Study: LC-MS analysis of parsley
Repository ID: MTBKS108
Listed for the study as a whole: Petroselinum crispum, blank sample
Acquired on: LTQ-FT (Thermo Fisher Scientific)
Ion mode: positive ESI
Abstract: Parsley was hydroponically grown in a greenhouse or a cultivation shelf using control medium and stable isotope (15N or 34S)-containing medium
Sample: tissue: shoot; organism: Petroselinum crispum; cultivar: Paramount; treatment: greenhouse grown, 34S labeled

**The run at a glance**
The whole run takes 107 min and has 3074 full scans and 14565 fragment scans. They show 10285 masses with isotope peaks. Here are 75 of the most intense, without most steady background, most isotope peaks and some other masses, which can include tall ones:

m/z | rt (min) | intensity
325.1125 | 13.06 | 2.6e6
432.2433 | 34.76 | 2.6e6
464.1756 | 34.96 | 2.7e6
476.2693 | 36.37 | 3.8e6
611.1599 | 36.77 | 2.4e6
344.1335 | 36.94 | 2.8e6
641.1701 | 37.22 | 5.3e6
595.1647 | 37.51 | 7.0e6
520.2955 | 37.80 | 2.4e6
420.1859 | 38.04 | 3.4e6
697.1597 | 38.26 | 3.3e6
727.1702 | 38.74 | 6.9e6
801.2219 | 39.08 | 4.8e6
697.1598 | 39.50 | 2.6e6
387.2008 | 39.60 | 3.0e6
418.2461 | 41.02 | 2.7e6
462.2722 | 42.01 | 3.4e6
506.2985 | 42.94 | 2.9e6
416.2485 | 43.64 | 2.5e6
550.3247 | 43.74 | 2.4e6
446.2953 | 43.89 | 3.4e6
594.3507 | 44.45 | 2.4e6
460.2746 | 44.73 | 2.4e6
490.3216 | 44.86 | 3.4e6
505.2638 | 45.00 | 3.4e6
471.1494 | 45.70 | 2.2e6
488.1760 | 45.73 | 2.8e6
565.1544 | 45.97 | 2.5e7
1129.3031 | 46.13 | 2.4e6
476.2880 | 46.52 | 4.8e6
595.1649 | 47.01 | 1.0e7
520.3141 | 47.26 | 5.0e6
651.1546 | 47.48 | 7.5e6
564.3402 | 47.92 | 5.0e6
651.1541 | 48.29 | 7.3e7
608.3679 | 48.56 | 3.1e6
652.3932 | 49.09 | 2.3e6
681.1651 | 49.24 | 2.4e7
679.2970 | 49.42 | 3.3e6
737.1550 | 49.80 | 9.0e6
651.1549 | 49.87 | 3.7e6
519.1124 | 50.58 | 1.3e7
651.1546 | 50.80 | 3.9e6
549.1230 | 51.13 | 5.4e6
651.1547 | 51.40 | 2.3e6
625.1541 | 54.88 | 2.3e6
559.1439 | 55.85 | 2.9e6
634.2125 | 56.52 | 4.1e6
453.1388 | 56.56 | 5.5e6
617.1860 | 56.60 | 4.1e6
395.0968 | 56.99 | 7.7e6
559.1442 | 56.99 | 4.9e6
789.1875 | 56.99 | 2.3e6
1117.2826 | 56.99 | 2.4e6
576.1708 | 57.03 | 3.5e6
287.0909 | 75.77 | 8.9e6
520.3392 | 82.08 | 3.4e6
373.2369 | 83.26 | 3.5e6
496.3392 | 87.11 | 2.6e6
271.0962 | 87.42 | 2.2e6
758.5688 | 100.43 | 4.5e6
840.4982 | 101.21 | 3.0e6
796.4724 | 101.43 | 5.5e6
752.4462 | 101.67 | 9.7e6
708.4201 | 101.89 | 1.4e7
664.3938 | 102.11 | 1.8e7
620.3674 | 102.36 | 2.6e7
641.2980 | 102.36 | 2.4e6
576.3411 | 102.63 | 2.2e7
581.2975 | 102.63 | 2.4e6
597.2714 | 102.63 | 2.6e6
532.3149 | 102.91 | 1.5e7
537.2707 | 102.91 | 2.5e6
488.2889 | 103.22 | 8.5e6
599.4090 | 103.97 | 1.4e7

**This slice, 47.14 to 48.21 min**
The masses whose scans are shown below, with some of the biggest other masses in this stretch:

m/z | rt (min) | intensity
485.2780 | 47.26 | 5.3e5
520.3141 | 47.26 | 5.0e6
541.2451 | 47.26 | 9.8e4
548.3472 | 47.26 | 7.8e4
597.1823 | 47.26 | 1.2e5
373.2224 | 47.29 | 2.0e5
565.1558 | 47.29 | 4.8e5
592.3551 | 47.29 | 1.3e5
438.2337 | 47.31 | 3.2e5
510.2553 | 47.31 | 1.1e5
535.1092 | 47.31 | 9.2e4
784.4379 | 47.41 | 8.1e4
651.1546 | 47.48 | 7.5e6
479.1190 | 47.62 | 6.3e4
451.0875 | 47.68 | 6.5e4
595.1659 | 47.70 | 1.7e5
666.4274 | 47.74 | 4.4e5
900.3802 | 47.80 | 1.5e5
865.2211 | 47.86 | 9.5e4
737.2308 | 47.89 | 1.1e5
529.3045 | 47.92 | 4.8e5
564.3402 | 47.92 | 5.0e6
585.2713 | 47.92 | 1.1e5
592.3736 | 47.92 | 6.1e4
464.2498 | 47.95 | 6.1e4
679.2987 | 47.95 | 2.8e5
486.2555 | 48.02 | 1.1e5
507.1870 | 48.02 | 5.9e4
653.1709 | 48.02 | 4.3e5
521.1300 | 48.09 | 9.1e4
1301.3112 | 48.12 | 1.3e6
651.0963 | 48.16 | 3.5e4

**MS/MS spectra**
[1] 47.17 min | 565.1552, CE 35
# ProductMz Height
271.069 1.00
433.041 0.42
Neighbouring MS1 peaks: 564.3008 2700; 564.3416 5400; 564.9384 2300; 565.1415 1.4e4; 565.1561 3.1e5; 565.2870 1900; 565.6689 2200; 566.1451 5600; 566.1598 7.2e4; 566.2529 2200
The ion is C26H29O14+. This scan alone may not settle the call. Much of the strong signal is not assigned to this ion.

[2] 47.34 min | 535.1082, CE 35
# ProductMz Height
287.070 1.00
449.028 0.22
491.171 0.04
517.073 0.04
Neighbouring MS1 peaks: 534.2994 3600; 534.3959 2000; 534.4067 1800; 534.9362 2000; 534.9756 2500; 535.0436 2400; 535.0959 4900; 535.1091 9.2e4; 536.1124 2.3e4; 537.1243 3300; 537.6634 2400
Best ion formula, uncertain: C24H23O14+. Estimated probability 0.83.
Assigned peaks:
- 287.070 C19H11O3+

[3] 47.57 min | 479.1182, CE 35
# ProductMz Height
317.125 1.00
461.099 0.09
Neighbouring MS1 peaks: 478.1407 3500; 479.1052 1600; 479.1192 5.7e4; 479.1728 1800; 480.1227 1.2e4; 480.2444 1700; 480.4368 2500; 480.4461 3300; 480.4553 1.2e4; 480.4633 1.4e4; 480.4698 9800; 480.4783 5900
Best ion formula, uncertain: C22H23O12+. This scan alone may not settle the call.

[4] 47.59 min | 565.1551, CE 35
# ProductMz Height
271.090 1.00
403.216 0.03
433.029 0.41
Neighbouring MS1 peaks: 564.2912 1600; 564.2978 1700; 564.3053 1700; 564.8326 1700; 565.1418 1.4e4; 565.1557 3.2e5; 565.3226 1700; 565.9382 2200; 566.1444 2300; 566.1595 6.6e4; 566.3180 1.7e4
Best ion formula, uncertain: C26H29O14+. This scan alone may not settle the call. Much of the strong signal is not assigned to this ion.

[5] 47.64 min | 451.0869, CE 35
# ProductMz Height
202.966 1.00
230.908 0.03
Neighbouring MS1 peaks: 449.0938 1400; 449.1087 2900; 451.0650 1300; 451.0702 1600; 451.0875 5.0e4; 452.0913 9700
Reads as inorganic or metal-containing ion. Estimated probability 0.65.

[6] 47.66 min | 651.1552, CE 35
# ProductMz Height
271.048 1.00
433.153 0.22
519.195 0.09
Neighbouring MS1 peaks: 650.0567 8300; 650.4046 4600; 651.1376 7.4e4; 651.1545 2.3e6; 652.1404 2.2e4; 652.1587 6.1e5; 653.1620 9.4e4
Best ion formula, uncertain: C29H31O17+. This scan alone may not settle the call. Much of the strong signal is not assigned to this ion.

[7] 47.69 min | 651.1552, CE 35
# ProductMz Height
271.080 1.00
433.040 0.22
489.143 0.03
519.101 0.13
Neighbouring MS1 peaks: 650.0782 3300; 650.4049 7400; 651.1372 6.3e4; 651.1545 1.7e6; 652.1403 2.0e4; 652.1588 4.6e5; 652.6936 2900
Best ion formula, uncertain: C29H31O17+. This scan alone may not settle the call.

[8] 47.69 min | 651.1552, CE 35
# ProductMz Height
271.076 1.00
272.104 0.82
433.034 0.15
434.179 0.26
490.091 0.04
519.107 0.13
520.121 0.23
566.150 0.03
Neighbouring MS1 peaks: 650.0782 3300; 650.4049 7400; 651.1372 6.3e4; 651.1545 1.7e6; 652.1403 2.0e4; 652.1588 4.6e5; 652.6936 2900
Best ion formula, uncertain: C29H31O17+. This scan alone may not settle the call. Estimated probability 0.70.
Candidates for C29H30O17 [M+H]+, with the chance of each:
- Malonylapiin, O=C(O)CC(=O)OCC1OC(Oc2cc(O)c3c(=O)cc(-c4ccc(O)cc4)oc3c2)C(OC2OCC(O)(CO)C2O)C(O)C1O 0.17
- something else 0.83
Assigned peaks:
- 520.121 C24H24O13+•
- 272.104 C16H16O4+•
- 271.076 C19H11O2+

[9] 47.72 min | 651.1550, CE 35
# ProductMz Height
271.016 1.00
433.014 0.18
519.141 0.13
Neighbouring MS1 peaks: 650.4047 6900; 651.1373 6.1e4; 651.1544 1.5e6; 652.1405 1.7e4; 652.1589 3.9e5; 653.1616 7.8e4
Best ion formula, uncertain: C29H31O17+. This scan alone may not settle the call.

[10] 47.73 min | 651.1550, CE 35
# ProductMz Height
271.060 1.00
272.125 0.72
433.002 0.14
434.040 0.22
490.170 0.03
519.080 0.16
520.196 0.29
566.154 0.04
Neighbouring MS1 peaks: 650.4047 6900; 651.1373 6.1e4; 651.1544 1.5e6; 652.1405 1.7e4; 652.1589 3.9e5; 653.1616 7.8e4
Best ion formula, uncertain: C29H31O17+. This scan alone may not settle the call. Estimated probability 0.70.
Candidates for C29H30O17 [M+H]+, with the chance of each:
- Malonylapiin, O=C(O)CC(=O)OCC1OC(Oc2cc(O)c3c(=O)cc(-c4ccc(O)cc4)oc3c2)C(OC2OCC(O)(CO)C2O)C(O)C1O 0.17
- something else 0.83
Assigned peaks:
- 272.125 C13H20O6+•
- 271.060 C15H11O5+

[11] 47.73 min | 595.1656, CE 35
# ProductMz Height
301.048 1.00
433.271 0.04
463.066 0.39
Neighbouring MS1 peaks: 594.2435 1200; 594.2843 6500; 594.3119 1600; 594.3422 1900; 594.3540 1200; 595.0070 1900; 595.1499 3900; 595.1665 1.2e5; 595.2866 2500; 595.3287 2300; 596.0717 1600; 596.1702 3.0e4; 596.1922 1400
Best ion formula, uncertain: C27H31O15+. Estimated probability 0.66.
Candidates for C27H31O15 [M]+, with the chance of each:
- Cyanidin-3-O-rutinoside, CC1OC(OCC2OC(Oc3cc4c(O)cc(O)cc4[o+]c3-c3ccc(O)c(O)c3)C(O)C(O)C2O)C(O)C(O)C1O 0.29
- something else 0.71
Assigned peaks:
- 463.066 C24H15O10+

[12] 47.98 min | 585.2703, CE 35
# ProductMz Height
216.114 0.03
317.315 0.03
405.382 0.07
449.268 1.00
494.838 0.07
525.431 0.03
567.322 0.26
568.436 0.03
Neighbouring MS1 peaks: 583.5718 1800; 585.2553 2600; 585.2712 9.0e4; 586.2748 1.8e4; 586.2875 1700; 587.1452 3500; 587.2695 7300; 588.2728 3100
Best ion formula, uncertain: C33H37N4O6+.

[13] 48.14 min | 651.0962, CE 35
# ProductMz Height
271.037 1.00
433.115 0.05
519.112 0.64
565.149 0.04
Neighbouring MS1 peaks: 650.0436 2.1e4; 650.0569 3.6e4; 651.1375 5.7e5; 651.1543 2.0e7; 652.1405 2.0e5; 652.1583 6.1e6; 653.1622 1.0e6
No confident formula. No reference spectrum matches. The spectrum may be mixed.

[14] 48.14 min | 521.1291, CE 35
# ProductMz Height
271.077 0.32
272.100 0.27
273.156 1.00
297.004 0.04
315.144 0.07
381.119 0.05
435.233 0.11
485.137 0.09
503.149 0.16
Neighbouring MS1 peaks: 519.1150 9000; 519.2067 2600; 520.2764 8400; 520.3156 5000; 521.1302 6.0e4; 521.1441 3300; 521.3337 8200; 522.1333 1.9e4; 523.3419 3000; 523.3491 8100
Tentative formulas, best first: C16H31N2O13P2+, score 0.16. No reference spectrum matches.

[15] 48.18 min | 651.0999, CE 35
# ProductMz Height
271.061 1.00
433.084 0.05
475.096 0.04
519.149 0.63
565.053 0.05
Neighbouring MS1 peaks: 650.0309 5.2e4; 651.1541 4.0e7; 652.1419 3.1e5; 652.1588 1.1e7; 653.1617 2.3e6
Tentative formulas, best first: C28H29O14P2+, score 0.31. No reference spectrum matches. The spectrum may be mixed.

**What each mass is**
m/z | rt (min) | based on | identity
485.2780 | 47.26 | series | likely a PEG-type polymer or detergent, in a series with steps of C2H4O
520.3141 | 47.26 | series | likely a PEG-type polymer or detergent, in a series with steps of C2H4O
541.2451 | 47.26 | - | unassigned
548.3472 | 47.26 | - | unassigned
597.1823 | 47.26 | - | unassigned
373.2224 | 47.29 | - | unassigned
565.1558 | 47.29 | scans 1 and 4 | probably C26H29O14+ (the spectrum may be mixed)
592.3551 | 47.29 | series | likely a PEG-type polymer or detergent, in a series with steps of C2H4O
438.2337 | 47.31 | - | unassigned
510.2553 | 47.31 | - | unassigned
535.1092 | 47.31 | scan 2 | tentatively C24H23O14+
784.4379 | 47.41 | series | likely a PEG-type polymer or detergent, in a series with steps of C2H4O
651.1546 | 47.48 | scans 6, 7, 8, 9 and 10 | tentatively C29H31O17+ (the spectrum may be mixed)
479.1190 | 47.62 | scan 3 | tentatively C22H23O12+
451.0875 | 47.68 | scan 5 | probably an inorganic or metal-containing ion
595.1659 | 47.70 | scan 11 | tentatively C27H31O15+
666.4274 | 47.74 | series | likely a PEG-type polymer or detergent, in a series with steps of C2H4O
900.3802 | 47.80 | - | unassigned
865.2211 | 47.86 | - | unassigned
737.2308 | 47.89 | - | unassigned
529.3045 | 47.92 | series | likely a PEG-type polymer or detergent, in a series with steps of C2H4O
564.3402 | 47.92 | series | likely a PEG-type polymer or detergent, in a series with steps of C2H4O
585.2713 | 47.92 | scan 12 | tentatively C33H37N4O6+
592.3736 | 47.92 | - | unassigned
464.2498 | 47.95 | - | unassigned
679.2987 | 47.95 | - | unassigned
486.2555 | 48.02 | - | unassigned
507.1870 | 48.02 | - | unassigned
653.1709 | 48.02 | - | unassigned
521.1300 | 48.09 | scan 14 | unassigned
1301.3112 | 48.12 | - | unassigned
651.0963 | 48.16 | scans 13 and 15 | unassigned